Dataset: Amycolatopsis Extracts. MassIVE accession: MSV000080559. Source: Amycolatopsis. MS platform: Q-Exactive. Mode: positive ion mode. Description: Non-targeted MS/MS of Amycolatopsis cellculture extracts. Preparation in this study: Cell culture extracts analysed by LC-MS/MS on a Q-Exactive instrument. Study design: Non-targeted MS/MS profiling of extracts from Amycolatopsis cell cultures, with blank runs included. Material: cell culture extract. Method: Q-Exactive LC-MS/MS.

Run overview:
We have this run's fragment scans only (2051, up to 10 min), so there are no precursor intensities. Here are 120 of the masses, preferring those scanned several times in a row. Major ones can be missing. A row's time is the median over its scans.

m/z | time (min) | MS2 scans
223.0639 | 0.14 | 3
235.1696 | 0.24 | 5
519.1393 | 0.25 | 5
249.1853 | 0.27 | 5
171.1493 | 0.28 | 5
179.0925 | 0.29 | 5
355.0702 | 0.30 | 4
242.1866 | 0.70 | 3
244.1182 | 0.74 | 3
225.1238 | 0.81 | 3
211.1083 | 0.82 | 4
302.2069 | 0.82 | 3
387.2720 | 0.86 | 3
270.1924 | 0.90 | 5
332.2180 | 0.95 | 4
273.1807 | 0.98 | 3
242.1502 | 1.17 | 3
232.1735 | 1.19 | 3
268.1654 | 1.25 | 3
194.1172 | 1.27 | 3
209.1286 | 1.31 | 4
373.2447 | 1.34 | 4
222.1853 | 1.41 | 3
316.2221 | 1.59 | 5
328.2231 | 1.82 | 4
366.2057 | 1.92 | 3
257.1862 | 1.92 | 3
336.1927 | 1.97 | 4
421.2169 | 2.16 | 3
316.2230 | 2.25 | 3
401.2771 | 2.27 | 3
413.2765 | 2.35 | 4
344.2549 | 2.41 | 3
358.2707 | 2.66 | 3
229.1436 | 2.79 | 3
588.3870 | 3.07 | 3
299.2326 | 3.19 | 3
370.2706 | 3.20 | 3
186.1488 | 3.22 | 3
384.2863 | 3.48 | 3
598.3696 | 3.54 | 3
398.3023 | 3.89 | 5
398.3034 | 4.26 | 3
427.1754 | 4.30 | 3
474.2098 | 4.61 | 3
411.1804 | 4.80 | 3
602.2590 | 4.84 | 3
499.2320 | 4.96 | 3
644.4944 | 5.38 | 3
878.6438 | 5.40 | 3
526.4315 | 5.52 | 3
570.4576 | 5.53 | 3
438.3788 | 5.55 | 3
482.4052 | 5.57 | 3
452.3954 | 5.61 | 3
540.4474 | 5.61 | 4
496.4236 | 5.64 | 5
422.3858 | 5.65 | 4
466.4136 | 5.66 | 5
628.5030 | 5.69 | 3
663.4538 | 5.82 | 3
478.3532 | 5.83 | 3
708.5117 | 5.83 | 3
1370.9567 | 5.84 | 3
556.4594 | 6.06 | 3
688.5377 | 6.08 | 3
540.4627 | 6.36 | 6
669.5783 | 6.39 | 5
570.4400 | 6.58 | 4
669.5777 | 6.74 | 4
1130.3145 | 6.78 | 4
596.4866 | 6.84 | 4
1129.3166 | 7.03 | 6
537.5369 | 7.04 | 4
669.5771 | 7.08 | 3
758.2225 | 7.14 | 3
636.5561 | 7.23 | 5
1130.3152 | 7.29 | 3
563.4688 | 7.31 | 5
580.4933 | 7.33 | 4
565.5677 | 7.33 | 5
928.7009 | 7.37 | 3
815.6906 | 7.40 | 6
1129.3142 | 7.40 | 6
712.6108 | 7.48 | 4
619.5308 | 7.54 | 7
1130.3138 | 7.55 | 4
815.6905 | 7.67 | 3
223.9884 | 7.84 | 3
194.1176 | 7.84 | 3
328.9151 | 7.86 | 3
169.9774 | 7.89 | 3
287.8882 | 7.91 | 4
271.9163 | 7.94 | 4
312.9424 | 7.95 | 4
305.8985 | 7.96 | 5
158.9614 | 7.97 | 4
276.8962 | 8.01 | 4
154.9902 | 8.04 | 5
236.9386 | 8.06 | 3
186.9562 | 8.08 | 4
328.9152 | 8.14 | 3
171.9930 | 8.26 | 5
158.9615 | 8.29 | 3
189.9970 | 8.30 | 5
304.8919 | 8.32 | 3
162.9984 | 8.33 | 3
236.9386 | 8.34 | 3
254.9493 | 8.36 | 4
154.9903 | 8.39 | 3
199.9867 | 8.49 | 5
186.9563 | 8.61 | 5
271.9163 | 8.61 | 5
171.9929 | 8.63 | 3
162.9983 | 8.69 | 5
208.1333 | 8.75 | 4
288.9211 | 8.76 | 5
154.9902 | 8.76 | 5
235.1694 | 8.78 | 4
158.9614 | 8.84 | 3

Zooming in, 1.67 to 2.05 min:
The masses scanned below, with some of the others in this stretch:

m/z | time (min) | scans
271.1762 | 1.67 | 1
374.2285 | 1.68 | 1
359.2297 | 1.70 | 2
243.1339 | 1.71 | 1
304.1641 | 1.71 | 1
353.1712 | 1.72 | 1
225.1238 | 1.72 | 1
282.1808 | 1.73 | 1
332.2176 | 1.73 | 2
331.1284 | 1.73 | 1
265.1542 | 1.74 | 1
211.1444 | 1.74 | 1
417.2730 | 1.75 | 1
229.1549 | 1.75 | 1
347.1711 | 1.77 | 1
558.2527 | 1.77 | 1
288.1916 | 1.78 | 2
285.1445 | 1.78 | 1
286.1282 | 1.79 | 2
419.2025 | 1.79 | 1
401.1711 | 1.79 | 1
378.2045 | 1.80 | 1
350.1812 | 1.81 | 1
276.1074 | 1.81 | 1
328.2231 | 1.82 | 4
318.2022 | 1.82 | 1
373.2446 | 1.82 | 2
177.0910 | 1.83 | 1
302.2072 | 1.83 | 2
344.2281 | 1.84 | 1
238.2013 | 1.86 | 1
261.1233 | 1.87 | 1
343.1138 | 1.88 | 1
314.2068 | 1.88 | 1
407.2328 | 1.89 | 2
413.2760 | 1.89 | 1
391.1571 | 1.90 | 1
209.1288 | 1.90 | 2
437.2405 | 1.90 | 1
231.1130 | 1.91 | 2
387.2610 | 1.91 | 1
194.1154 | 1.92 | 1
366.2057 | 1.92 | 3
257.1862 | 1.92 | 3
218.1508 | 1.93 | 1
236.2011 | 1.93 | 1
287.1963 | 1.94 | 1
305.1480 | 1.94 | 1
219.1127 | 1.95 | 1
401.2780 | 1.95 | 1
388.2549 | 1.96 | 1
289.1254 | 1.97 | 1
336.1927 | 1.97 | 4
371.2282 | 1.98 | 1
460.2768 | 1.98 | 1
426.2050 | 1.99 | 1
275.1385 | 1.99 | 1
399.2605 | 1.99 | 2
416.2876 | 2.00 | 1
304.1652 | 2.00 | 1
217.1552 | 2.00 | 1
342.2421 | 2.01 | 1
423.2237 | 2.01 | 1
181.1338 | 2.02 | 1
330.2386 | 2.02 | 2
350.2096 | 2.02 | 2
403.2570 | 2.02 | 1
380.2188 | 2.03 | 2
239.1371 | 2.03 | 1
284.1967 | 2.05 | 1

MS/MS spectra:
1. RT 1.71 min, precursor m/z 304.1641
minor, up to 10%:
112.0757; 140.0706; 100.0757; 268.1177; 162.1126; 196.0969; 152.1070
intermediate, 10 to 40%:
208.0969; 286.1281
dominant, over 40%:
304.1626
Ion C14H23N3NaO3+, likely [M+Na]+ of C14H23N3O3; structure open. This ion alone may not settle the call. Estimated probability 0.77.
Peaks:
  100.0757 = C5H10NO+
  112.0757 = C6H10NO+
  140.0706 = C7H10NO2+
  152.1070 = C9H14NO+
  162.1126 = C7H16NO3+
  196.0969 = C10H14NO3+
  208.0969 = C11H14NO3+ (loss of C3H9N2Na)
  304.1626 = C14H23N3NaO3+ (precursor)

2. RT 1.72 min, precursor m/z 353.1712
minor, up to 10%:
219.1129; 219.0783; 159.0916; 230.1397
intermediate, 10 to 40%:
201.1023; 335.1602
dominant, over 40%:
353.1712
Ion C17H25N2O6+, likely [M+H]+ of C17H24N2O6; structure open. Estimated probability 0.90.
Peaks:
  159.0916 = C10H11N2+
  201.1023 = C12H13N2O+
  219.1129 = C12H15N2O2+
  230.1397 = C11H20NO4+
  335.1602 = C17H23N2O5+ (loss of H2O)
  353.1712 = C17H25N2O6+ (precursor)

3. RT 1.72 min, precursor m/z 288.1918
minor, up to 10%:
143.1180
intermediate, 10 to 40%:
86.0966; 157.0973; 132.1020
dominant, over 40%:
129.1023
Ion C13H26N3O4+, likely [M+H]+ of C13H25N3O4; structure open. Estimated probability 0.97. Likely class: Carboxylic acids and derivatives.
Structure candidates for C13H25N3O4 [M+H]+, most likely first:
  Gly-Val-Leu, CC(C)CC(NC(=O)C(NC(=O)CN)C(C)C)C(=O)O: 32%
  Gly-Val-Ile, CCC(C)C(NC(=O)C(NC(=O)CN)C(C)C)C(=O)O: 7%
  something else: 61%
Peaks:
  86.0966 = C5H12N+
  129.1023 = C6H13N2O+
  132.1020 = C6H14NO2+
  143.1180 = C7H15N2O+
  157.0973 = C7H13N2O2+

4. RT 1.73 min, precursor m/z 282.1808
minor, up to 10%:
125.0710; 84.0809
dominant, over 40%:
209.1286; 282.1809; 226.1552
Ion C14H24N3O3+, likely [M+H]+ of C14H23N3O3; structure open. Estimated probability 0.85.
Peaks:
  84.0809 = C5H10N+
  125.0710 = C6H9N2O+
  209.1286 = C11H17N2O2+ (loss of C3H7NO)
  226.1552 = C11H20N3O2+ (loss of C3H4O)
  282.1809 = C14H24N3O3+ (precursor)

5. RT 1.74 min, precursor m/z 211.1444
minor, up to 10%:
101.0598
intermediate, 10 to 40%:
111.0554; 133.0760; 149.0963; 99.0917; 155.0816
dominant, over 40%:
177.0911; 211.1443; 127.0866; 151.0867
Ion C11H19N2O2+, likely [M+H]+ of C11H18N2O2; structure open. Estimated probability 0.77.
Peaks:
  99.0917 = C5H11N2+
  101.0598 = C5H9O2+
  111.0554 = C5H7N2O+
  127.0866 = C6H11N2O+ (loss of C5H8O)
  133.0760 = C8H9N2+
  149.0963 = C10H13O+ (loss of CH6N2O)
  151.0867 = C8H11N2O+ (loss of C3H8O)
  155.0816 = C7H11N2O2+ (loss of C4H8)
  211.1443 = C11H19N2O2+ (precursor)

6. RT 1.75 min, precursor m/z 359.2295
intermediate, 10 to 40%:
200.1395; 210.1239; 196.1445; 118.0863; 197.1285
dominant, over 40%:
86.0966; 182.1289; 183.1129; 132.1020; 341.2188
Ion C16H31N4O5+, likely [M+H]+ of C16H30N4O5; structure open. Estimated probability 0.97.
Peaks:
  86.0966 = C5H12N+
  118.0863 = C5H12NO2+
  132.1020 = C6H14NO2+
  182.1289 = C9H16N3O+
  183.1129 = C9H15N2O2+
  196.1445 = C10H18N3O+
  197.1285 = C10H17N2O2+
  200.1395 = C9H18N3O2+
  210.1239 = C10H16N3O2+
  341.2188 = C16H29N4O4+ (loss of H2O)

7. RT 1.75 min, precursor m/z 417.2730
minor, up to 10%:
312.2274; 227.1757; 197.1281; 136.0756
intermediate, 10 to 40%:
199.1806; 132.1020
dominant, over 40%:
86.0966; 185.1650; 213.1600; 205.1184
Ion C19H37N4O6+, likely [M+H]+ of C19H36N4O6; structure open. Estimated probability 0.97. Likely class: Polypeptides.
Peaks:
  86.0966 = C5H12N+
  132.1020 = C6H14NO2+
  136.0756 = C8H10NO+
  185.1650 = C10H21N2O+
  197.1281 = C10H17N2O2+
  199.1806 = C11H23N2O+
  205.1184 = C8H17N2O4+
  213.1600 = C11H21N2O2+
  227.1757 = C12H23N2O2+
  312.2274 = C16H30N3O3+

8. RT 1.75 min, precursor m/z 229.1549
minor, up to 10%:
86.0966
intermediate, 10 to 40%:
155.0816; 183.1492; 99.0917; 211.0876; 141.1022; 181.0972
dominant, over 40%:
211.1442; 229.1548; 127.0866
Ion C11H21N2O3+, likely [M+H]+ of C11H20N2O3; structure open. A better scan would help confirm this. Estimated probability 0.92.
Structure candidates for C11H20N2O3 [M+H]+, most likely first:
  CC(C)CC1NC(=O)C(CCCO)NC1=O (in silico): 8%
  5S-hydroxynorvaline-S-Ile, CCC(C)C1NC(=O)C(CCCO)NC1=O: 4%
  something else: 88%
Peaks:
  86.0966 = C5H12N+
  99.0917 = C5H11N2+
  127.0866 = C6H11N2O+
  141.1022 = C7H13N2O+ (loss of C4H8O2)
  155.0816 = C7H11N2O2+ (loss of C4H10O)
  181.0972 = C9H13N2O2+
  183.1492 = C10H19N2O+ (loss of CH2O2)
  211.1442 = C11H19N2O2+ (loss of H2O)
  229.1548 = C11H21N2O3+ (precursor)

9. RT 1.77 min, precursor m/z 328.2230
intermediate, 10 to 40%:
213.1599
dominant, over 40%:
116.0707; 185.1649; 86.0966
Ion C16H30N3O4+, likely [M+H]+ of C16H29N3O4; structure open. Estimated probability 0.98. Likely class: Carboxylic acids and derivatives.
Structure candidates for C16H29N3O4 [M+H]+, most likely first:
  Ile-Val-Pro, CCC(C)C(N)C(=O)NC(C(=O)N1CCCC1C(=O)O)C(C)C: 10%
  Val-Ile-Pro, CCC(C)C(NC(=O)C(N)C(C)C)C(=O)N1CCCC1C(=O)O: 8%
  Leu-Val-Pro, CC(C)CC(N)C(=O)NC(C(=O)N1CCCC1C(=O)O)C(C)C: 6%
  Val-Leu-Pro, CC(C)CC(NC(=O)C(N)C(C)C)C(=O)N1CCCC1C(=O)O: 4%
  something else: 72%
Peaks:
  86.0966 = C5H12N+
  116.0707 = C5H10NO2+
  185.1649 = C10H21N2O+
  213.1599 = C11H21N2O2+

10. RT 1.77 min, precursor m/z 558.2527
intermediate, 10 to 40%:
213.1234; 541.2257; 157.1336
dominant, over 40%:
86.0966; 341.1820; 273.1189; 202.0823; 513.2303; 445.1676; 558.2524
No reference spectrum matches. Tentative formulas, best first: C21H40N3O14+ 0.38. Mass differences fit NH3 to 541.2257, CH3NO to 513.2303. Low-mass fragments fit 86.0966 C5H12N+.

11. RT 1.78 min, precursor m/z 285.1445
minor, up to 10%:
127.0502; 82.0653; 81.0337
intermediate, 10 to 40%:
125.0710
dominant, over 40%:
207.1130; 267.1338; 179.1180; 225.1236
Ion C13H21N2O5+, likely [M+H]+ of C13H20N2O5; structure open. Estimated probability 0.98. Likely class: Carboxylic acids and derivatives.
Peaks:
  81.0337 = C5H5O+
  82.0653 = C5H8N+
  125.0710 = C6H9N2O+
  127.0502 = C5H7N2O2+
  179.1180 = C10H15N2O+
  207.1130 = C11H15N2O2+ (loss of C2H6O3)
  225.1236 = C11H17N2O3+ (loss of C2H4O2)
  267.1338 = C13H19N2O4+ (loss of H2O)

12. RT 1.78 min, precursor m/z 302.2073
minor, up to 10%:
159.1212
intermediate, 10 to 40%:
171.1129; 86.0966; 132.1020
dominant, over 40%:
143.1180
Ion C14H28N3O4+, likely [M+H]+ of C14H27N3O4; structure open. Estimated probability 0.97.
Structure candidates for C14H27N3O4 [M+H]+, most likely first:
  Ala-Val-Leu, CC(C)CC(NC(=O)C(NC(=O)C(C)N)C(C)C)C(=O)O: 9%
  Ala-Val-Ile, CCC(C)C(NC(=O)C(NC(=O)C(C)N)C(C)C)C(=O)O: 6%
  something else: 85%
Peaks:
  86.0966 = C5H12N+
  132.1020 = C6H14NO2+
  143.1180 = C7H15N2O+
  171.1129 = C8H15N2O2+

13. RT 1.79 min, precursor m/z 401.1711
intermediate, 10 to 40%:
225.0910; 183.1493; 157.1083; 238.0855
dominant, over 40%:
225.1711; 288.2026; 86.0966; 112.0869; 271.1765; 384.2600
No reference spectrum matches. Formula: undetermined. Low-mass fragments fit 157.1083 C6H13N4O+, 112.0869 C5H10N3+, 86.0966 C5H12N+. Possible markers: 86.0966 (leucine or isoleucine immonium).

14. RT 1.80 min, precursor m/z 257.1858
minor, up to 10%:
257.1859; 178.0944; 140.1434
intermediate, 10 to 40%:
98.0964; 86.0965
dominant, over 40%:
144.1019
Ion C13H25N2O3+, likely [M+H]+ of C13H24N2O3; structure open. Estimated probability 0.85. Likely class: Carboxylic acids and derivatives.
Structure candidates for C13H24N2O3 [M+H]+, most likely first:
  1-(2-amino-4-methylpentanoyl)azepane-2-carboxylic acid, CC(C)CC(N)C(=O)N1CCCCCC1C(=O)O: 10%
  something else: 90%
Peaks:
  86.0965 = C5H12N+
  98.0964 = C6H12N+
  140.1434 = C9H18N+
  144.1019 = C7H14NO2+
  257.1859 = C13H25N2O3+ (precursor)

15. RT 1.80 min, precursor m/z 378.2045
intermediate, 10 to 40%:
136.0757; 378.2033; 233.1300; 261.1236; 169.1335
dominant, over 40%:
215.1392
Likely Tyr-Pro-Val, CC(C)C(NC(=O)C1CCCN1C(=O)C(N)Cc1ccc(O)cc1)C(=O)O or a close isomer (C19H27N3O5, [M+H]+). Estimated probability 0.73. Likely class: Carboxylic acids and derivatives.
Peaks:
  136.0757 = C8H10NO+
  169.1335 = C9H17N2O+
  215.1392 = C10H19N2O3+
  261.1236 = C14H17N2O3+
  378.2033 = C19H28N3O5+ (precursor)

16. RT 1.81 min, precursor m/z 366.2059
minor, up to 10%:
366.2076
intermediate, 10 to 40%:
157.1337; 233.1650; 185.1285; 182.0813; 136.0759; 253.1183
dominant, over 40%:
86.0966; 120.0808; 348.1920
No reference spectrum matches. Formula: undetermined. Low-mass fragments fit 136.0759 C8H10NO+, 120.0808 C8H10N+, 86.0966 C5H12N+. Possible markers: 120.0808 (phenylalanine immonium), 86.0966 (leucine or isoleucine immonium).

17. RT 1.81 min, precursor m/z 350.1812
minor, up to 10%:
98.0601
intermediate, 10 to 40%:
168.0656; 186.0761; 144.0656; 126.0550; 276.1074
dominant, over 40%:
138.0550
Ion C15H28NO8+, likely [M+H]+ of C15H27NO8; structure open. Estimated probability 0.99. Likely class: Organooxygen compounds.
Peaks:
  98.0601 = C5H8NO+
  126.0550 = C6H8NO2+
  138.0550 = C7H8NO2+
  144.0656 = C6H10NO3+
  168.0656 = C8H10NO3+
  186.0761 = C8H12NO4+
  276.1074 = C11H18NO7+ (loss of C4H10O)

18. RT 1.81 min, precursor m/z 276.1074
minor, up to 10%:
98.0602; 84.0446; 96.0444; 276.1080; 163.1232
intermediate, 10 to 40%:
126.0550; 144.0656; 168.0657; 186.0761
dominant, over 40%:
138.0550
Likely N-Acetylmuramic Acid, CC(=O)NC1C(O)OC(CO)C(O)C1OC(C)C(=O)O (C11H19NO8, [M+H-H2O]+). Estimated probability 0.77. Likely class: Organooxygen compounds.
Structure candidates, most likely first:
  N-Acetylmuramic Acid, CC(=O)NC1C(O)OC(CO)C(O)C1OC(C)C(=O)O as [M+H-H2O]+: 77%
  CC(O)=NC1C2OCC(O2)C(O)C1OC(C)C(=O)O as [M+H]+: 13%
  something else: 10%
Peaks:
  84.0446 = C4H6NO+
  96.0444 = C5H6NO+
  98.0602 = C5H8NO+
  126.0550 = C6H8NO2+
  138.0550 = C7H8NO2+
  144.0656 = C6H10NO3+
  168.0657 = C8H10NO3+
  186.0761 = C8H12NO4+ (loss of C3H6O3)
  276.1080 = C11H18NO7+ (precursor)

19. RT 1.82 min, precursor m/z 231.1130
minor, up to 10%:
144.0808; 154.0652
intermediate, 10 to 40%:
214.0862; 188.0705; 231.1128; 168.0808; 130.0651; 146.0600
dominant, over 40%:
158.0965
Level 2: Tetrahydroharman-3-carboxylic acid | C13H14N2O2 | [M+H]+ | CC1NC(C(=O)O)Cc2c1[nH]c1ccccc21. Compound class: Alkaloids and derivatives > Harmala alkaloids.
Peaks:
  130.0651 = C9H8N+ indolylmethyl (quinolinium)
  144.0808 = C10H10N+ (loss of C3H5NO2)
  146.0600 = C9H8NO+ (loss of C4H7NO)
  154.0652 = C11H8N+ (loss of C2H7NO2)
  158.0965 = C11H12N+ (loss of C2H3NO2)
  168.0808 = C12H10N+ (loss of CH5NO2)
  188.0705 = C11H10NO2+ (loss of C2H5N)
  214.0862 = C13H12NO2+ (loss of NH3)
  231.1128 = C13H15N2O2+ (precursor)

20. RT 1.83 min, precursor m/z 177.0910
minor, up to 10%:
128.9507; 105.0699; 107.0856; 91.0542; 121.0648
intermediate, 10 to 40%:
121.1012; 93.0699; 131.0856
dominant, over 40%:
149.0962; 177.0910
The ion is C11H13O2+. Estimated probability 1.00.
Peaks:
  91.0542 = C7H7+ (loss of C4H6O2)
  93.0699 = C7H9+ (loss of C4H4O2)
  105.0699 = C8H9+ (loss of C3H4O2)
  107.0856 = C8H11+ (loss of C3H2O2)
  121.0648 = C8H9O+ (loss of C3H4O)
  121.1012 = C9H13+ (loss of C2O2)
  131.0856 = C10H11+ (loss of CH2O2)
  149.0962 = C10H13O+ (loss of CO)
  177.0910 = C11H13O2+ (precursor)

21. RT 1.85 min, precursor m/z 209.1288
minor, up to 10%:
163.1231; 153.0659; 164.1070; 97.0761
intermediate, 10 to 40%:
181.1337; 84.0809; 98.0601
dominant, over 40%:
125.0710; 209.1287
The ion is C11H17N2O2+. Estimated probability 0.96. Likely class: Carboxylic acids and derivatives.
Peaks:
  84.0809 = C5H10N+
  97.0761 = C5H9N2+
  98.0601 = C5H8NO+
  125.0710 = C6H9N2O+ (loss of C5H8O)
  153.0659 = C7H9N2O2+ (loss of C4H8)
  163.1231 = C10H15N2+ (loss of CH2O2)
  164.1070 = C10H14NO+ (loss of CH3NO)
  181.1337 = C10H17N2O+ (loss of CO)
  209.1287 = C11H17N2O2+ (precursor)

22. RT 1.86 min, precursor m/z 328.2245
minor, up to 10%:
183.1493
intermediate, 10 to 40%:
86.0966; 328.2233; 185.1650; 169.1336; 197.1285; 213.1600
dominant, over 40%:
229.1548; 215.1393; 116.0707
Ion C16H30N3O4+, likely [M+H]+ of C16H29N3O4; structure open. Estimated probability 0.98. Likely class: Carboxylic acids and derivatives.
Peaks:
  86.0966 = C5H12N+
  116.0707 = C5H10NO2+
  169.1336 = C9H17N2O+
  183.1493 = C10H19N2O+
  185.1650 = C10H21N2O+
  197.1285 = C10H17N2O2+
  213.1600 = C11H21N2O2+
  215.1393 = C10H19N2O3+
  229.1548 = C11H21N2O3+ (loss of C5H9NO)
  328.2233 = C16H30N3O4+ (precursor)

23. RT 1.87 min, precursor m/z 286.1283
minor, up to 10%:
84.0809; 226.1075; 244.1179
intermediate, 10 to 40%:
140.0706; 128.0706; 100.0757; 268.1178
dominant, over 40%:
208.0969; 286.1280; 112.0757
The ion is C13H20NO6+. Estimated probability 0.99.
Peaks:
  84.0809 = C5H10N+
  100.0757 = C5H10NO+
  112.0757 = C6H10NO+
  128.0706 = C6H10NO2+
  140.0706 = C7H10NO2+
  208.0969 = C11H14NO3+ (loss of C2H6O3)
  226.1075 = C11H16NO4+ (loss of C2H4O2)
  244.1179 = C11H18NO5+ (loss of C2H2O)
  268.1178 = C13H18NO5+ (loss of H2O)
  286.1280 = C13H20NO6+ (precursor)

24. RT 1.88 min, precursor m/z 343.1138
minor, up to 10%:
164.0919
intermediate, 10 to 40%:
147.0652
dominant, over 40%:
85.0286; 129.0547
Ion C14H19N2O8+, likely [M+NH4]+ of C14H15NO8; structure open. Estimated probability 0.93.
Structure candidates for C14H15NO8 [M+NH4]+, most likely first:
  CC1OC(Oc2cccc3c(=O)[nH]c(=O)oc23)C(O)C(O)C1O: 27%
  something else: 73%
Peaks:
  85.0286 = C4H5O2+
  129.0547 = C6H9O3+
  147.0652 = C6H11O4+
  164.0919 = C6H14NO4+

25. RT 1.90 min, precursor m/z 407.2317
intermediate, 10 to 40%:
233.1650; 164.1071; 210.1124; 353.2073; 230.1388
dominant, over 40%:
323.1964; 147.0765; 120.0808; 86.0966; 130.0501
[M+H]+ of C20H30N4O5; a weak lead is Phe-Leu-Gln, CC(C)CC(NC(=O)C(N)Cc1ccccc1)C(=O)NC(CCC(N)=O)C(=O)O or something close to it. Estimated probability 0.53. Likely class: Polypeptides.
Structure candidates for C20H30N4O5 [M+H]+, most likely first:
  Phe-Leu-Gln, CC(C)CC(NC(=O)C(N)Cc1ccccc1)C(=O)NC(CCC(N)=O)C(=O)O: 11%
  something else: 89%
Peaks:
  86.0966 = C5H12N+
  120.0808 = C8H10N+
  130.0501 = C5H8NO3+
  147.0765 = C5H11N2O3+
  164.1071 = C10H14NO+
  210.1124 = C11H16NO3+
  230.1388 = C11H20NO4+
  233.1650 = C14H21N2O+
  323.1964 = C17H27N2O4+ (loss of C3H4N2O)
  353.2073 = C18H29N2O5+ (loss of C2H2N2)

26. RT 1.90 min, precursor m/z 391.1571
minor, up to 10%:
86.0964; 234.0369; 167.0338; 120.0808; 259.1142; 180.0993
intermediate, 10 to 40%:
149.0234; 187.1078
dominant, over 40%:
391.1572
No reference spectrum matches. Formula: undetermined. Low-mass fragments fit 120.0808 C8H10N+, 86.0964 C5H12N+. Possible markers: 86.0964 (leucine or isoleucine immonium).

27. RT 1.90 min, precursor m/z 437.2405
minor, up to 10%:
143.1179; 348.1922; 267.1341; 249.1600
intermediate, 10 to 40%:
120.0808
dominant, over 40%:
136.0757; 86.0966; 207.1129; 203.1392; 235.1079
Ion C21H33N4O6+, likely [M+H]+ of C21H32N4O6; structure open. Estimated probability 0.96. Likely class: Polypeptides.
Peaks:
  86.0966 = C5H12N+
  120.0808 = C8H10N+
  136.0757 = C8H10NO+
  143.1179 = C7H15N2O+
  203.1392 = C9H19N2O3+
  207.1129 = C11H15N2O2+
  235.1079 = C12H15N2O3+
  249.1600 = C14H21N2O2+
  267.1341 = C13H19N2O4+
  348.1922 = C18H26N3O4+ (loss of C3H7NO2)

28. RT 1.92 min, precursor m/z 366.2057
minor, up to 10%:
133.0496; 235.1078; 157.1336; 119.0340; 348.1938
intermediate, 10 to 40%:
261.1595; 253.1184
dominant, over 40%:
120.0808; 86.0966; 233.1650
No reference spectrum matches. Tentative formulas, best first: C15H32N3O5S+ 0.56. Top candidate: [M+H]+ of C15H31N3O5S. Assuming C15H32N3O5S+: fragments: 348.1938 C15H30N3O4S+, 261.1595 C15H21N2O2+, 233.1650 C14H21N2O+, 157.1336 C8H17N2O+, 133.0496 C5H9O4+, 120.0808 C8H10N+, 119.0340 C4H7O4+, 86.0966 C5H12N+.

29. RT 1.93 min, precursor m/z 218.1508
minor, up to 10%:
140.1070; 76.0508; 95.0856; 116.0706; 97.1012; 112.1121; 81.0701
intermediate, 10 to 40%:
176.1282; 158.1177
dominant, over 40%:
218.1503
Ion formula probably C9H20N3O3+. Estimated probability 0.60.
Peaks:
  81.0701 = C6H9+
  95.0856 = C7H11+
  97.1012 = C7H13+
  112.1121 = C7H14N+
  116.0706 = C5H10NO2+
  140.1070 = C8H14NO+ (loss of CH6N2O2)
  158.1177 = C8H16NO2+ (loss of CH4N2O)
  176.1282 = C8H18NO3+ (loss of CH2N2)
  218.1503 = C9H20N3O3+ (precursor)

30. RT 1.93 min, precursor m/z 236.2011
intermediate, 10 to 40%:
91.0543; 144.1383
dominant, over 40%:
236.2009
Ion C15H26NO+, likely [M+H]+ of C15H25NO; structure open. Estimated probability 0.91. Likely class: Benzene and substituted derivatives.
Peaks:
  91.0543 = C7H7+
  144.1383 = C8H18NO+ (loss of C7H8)
  236.2009 = C15H26NO+ (precursor)

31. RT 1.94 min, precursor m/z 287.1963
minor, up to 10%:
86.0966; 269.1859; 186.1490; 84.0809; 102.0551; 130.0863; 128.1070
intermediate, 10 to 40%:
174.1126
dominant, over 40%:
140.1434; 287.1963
Ion C14H27N2O4+, likely [M+H]+ of C14H26N2O4; structure open. Estimated probability 0.86. Likely class: Carboxylic acids and derivatives.
Peaks:
  84.0809 = C5H10N+
  86.0966 = C5H12N+
  102.0551 = C4H8NO2+
  128.1070 = C7H14NO+
  130.0863 = C6H12NO2+
  140.1434 = C9H18N+
  174.1126 = C8H16NO3+
  186.1490 = C10H20NO2+
  269.1859 = C14H25N2O3+ (loss of H2O)
  287.1963 = C14H27N2O4+ (precursor)

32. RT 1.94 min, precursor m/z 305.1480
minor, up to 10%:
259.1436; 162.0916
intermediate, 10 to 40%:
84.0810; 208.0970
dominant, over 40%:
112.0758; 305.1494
Ion C16H21N2O4+, likely [M+H]+ of C16H20N2O4; structure open. Estimated probability 0.94. Likely class: Carboxylic acids and derivatives.
Structure candidates for C16H20N2O4 [M+H]+, most likely first:
  CC(=O)N1CCCC1C(=O)NC(Cc1ccccc1)C(=O)O: 23%
  CC(=O)NC(Cc1ccccc1)C(=O)N1CCCC1C(=O)O: 4%
  something else: 73%
Peaks:
  84.0810 = C5H10N+
  112.0758 = C6H10NO+
  162.0916 = C10H12NO+
  208.0970 = C11H14NO3+ (loss of C5H7NO)
  259.1436 = C15H19N2O2+ (loss of CH2O2)
  305.1494 = C16H21N2O4+ (precursor)

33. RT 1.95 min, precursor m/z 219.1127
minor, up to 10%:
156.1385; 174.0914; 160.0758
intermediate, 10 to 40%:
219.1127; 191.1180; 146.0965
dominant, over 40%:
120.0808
Ion C12H15N2O2+, likely [M+H]+ of C12H14N2O2; structure open. Estimated probability 0.89. Likely class: Carboxylic acids and derivatives.
Structure candidates for C12H14N2O2 [M+H]+, most likely first:
  Cyclo(L-Phe-Ala), CC1NC(=O)C(Cc2ccccc2)NC1=O: 31%
  something else: 69%
Peaks:
  120.0808 = C8H10N+ (loss of C4H5NO2)
  146.0965 = C10H12N+ (loss of C2H3NO2)
  160.0758 = C10H10NO+ (loss of C2H5NO)
  174.0914 = C11H12NO+ (loss of CH3NO)
  191.1180 = C11H15N2O+ (loss of CO)
  219.1127 = C12H15N2O2+ (precursor)

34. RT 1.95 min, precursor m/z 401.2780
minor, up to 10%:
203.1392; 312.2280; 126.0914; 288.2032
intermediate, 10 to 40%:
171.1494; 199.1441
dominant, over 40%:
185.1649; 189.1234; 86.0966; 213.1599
Ion C19H37N4O5+, likely [M+H]+ of C19H36N4O5; structure open. Estimated probability 0.96. Likely class: Polypeptides.
Peaks:
  86.0966 = C5H12N+
  126.0914 = C7H12NO+
  171.1494 = C9H19N2O+
  185.1649 = C10H21N2O+
  189.1234 = C8H17N2O3+
  199.1441 = C10H19N2O2+
  203.1392 = C9H19N2O3+
  213.1599 = C11H21N2O2+
  312.2280 = C16H30N3O3+ (loss of C3H7NO2)

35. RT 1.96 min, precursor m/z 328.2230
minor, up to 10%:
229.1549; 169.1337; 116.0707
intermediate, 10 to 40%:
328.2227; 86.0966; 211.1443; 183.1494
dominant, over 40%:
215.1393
Ion C16H30N3O4+, likely [M+H]+ of C16H29N3O4; structure open. Estimated probability 0.98.
Structure candidates for C16H29N3O4 [M+H]+, most likely first:
  Ile-Pro-Val, CCC(C)C(N)C(=O)N1CCCC1C(=O)NC(C(=O)O)C(C)C: 28%
  Leu-Pro-Val, CC(C)CC(N)C(=O)N1CCCC1C(=O)NC(C(=O)O)C(C)C: 14%
  Diprotin B, CC(C)CC(NC(=O)C1CCCN1C(=O)C(N)C(C)C)C(=O)O: 8%
  CCC(C)C(NC(=O)C1CCCN1C(=O)C(N)C(C)C)C(=O)O: 6%
  something else: 44%
Peaks:
  86.0966 = C5H12N+
  116.0707 = C5H10NO2+
  169.1337 = C9H17N2O+
  183.1494 = C10H19N2O+
  211.1443 = C11H19N2O2+
  215.1393 = C10H19N2O3+
  229.1549 = C11H21N2O3+ (loss of C5H9NO)
  328.2227 = C16H30N3O4+ (precursor)

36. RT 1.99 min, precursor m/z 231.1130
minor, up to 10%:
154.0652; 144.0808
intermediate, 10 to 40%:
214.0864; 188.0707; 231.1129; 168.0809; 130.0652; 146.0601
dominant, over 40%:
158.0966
Putatively Tetrahydroharman-3-carboxylic acid (C13H14N2O2, [M+H]+): CC1NC(C(=O)O)Cc2c1[nH]c1ccccc21. (Alkaloids and derivatives / Harmala alkaloids).
Peaks:
  130.0652 = C9H8N+ indolylmethyl (quinolinium)
  144.0808 = C10H10N+ (loss of C3H5NO2)
  146.0601 = C9H8NO+ (loss of C4H7NO)
  154.0652 = C11H8N+ (loss of C2H7NO2)
  158.0966 = C11H12N+ (loss of C2H3NO2)
  168.0809 = C12H10N+ (loss of CH5NO2)
  188.0707 = C11H10NO2+ (loss of C2H5N)
  214.0864 = C13H12NO2+ (loss of NH3)
  231.1129 = C13H15N2O2+ (precursor)

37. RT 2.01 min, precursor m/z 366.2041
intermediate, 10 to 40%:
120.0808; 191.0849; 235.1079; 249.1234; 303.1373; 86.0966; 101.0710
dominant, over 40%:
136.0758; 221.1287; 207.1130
Ion C18H28N3O5+, likely [M+H]+ of C18H27N3O5; structure open. Estimated probability 0.94.
Peaks:
  86.0966 = C5H12N+
  101.0710 = C4H9N2O+
  120.0808 = C8H10N+
  136.0758 = C8H10NO+
  191.0849 = C15H11+
  207.1130 = C11H15N2O2+
  221.1287 = C12H17N2O2+
  235.1079 = C12H15N2O3+
  249.1234 = C13H17N2O3+

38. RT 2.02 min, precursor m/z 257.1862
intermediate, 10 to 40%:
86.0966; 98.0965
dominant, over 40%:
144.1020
The ion is C13H25N2O3+. Estimated probability 0.98. Likely class: Carboxylic acids and derivatives.
Peaks:
  86.0966 = C5H12N+
  98.0965 = C6H12N+
  144.1020 = C7H14NO2+

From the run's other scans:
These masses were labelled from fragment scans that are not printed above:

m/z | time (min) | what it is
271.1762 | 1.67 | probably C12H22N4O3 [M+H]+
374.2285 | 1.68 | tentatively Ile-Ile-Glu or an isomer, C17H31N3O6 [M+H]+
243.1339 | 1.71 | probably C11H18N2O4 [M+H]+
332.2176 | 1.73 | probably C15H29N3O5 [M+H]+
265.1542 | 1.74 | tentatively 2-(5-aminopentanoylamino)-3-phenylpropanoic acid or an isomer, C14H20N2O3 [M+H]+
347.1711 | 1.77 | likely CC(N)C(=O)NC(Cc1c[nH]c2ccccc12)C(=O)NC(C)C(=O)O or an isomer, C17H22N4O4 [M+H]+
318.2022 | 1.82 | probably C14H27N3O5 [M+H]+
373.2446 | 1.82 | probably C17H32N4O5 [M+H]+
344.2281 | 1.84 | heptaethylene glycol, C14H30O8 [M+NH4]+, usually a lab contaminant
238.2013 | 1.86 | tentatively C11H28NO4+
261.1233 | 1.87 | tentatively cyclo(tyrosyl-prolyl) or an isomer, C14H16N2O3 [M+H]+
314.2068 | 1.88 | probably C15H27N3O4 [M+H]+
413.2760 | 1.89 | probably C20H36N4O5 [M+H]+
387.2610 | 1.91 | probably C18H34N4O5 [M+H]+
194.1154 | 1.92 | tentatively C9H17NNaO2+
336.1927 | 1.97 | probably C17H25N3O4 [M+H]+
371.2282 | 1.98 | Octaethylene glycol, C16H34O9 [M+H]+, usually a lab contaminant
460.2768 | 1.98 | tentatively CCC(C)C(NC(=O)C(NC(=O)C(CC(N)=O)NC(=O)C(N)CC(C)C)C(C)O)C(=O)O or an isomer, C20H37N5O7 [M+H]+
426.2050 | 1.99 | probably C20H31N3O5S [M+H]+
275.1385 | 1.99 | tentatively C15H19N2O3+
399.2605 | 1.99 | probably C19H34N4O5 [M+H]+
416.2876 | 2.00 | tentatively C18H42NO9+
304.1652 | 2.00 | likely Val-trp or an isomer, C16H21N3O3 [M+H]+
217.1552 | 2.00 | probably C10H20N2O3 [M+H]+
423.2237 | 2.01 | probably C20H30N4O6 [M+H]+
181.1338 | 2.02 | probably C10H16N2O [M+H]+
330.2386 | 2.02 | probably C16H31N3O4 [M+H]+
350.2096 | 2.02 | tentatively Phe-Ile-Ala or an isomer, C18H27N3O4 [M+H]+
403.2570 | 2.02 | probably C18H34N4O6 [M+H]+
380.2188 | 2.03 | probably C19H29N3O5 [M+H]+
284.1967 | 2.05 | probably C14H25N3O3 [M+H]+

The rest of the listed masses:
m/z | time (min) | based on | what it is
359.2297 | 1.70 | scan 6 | probably C16H30N4O5 [M+H]+
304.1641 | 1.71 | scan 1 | probably C14H23N3O3 [M+Na]+
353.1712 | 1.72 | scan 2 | probably C17H24N2O6 [M+H]+
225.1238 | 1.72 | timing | probably [M+H-H2O]+ of the molecule that gives 243.1339 (C11H18N2O4)
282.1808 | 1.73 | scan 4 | probably C14H23N3O3 [M+H]+
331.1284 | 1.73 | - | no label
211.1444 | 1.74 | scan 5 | probably C11H18N2O2 [M+H]+
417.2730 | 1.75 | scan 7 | probably C19H36N4O6 [M+H]+
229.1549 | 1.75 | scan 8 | probably C11H20N2O3 [M+H]+
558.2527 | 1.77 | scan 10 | no label
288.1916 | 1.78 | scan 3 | probably C13H25N3O4 [M+H]+
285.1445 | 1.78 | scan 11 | probably C13H20N2O5 [M+H]+
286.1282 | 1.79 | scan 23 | C13H20NO6+
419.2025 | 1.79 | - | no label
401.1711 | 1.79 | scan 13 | no label
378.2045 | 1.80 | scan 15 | likely Tyr-Pro-Val or an isomer, C19H27N3O5 [M+H]+
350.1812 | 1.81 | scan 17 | probably C15H27NO8 [M+H]+
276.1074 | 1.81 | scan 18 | likely N-Acetylmuramic Acid, C11H19NO8 [M+H-H2O]+
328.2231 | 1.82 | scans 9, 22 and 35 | probably C16H29N3O4 [M+H]+
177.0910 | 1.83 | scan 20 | C11H13O2+
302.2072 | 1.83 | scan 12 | probably C14H27N3O4 [M+H]+
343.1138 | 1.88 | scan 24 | probably C14H15NO8 [M+NH4]+
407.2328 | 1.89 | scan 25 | tentatively Phe-Leu-Gln or an isomer, C20H30N4O5 [M+H]+
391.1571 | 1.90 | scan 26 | no label
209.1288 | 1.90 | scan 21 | C11H17N2O2+
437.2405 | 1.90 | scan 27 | probably C21H32N4O6 [M+H]+
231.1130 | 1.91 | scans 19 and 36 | putatively Tetrahydroharman-3-carboxylic acid, C13H14N2O2 [M+H]+
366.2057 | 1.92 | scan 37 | probably C18H27N3O5 [M+H]+
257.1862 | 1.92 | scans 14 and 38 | probably C13H24N2O3 [M+H]+
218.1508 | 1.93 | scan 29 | tentatively C9H20N3O3+
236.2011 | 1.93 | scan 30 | probably C15H25NO [M+H]+
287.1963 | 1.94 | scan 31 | probably C14H26N2O4 [M+H]+
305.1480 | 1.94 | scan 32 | probably C16H20N2O4 [M+H]+
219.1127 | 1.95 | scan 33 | probably C12H14N2O2 [M+H]+
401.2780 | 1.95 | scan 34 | probably C19H36N4O5 [M+H]+
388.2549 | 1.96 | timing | probably [M+NH4]+ of the molecule that gives 371.2282 (Octaethylene glycol), usually a lab contaminant
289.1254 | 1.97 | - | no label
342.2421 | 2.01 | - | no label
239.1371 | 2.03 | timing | probably [M+Na]+ of the molecule that gives 217.1552 (C10H20N2O3)

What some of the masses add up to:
- At 1.71 min, 2 masses probably come from one molecule, C11H18N2O4: 243.1339 [M+H]+ and 225.1238 [M+H-H2O]+.
- At 1.98 min, 2 masses probably come from one molecule, Octaethylene glycol (C16H34O9), usually a lab contaminant: 371.2282 [M+H]+ and 388.2549 [M+NH4]+.
- At 2.00 min, 2 masses probably come from one molecule, C10H20N2O3: 217.1552 [M+H]+ and 239.1371 [M+Na]+.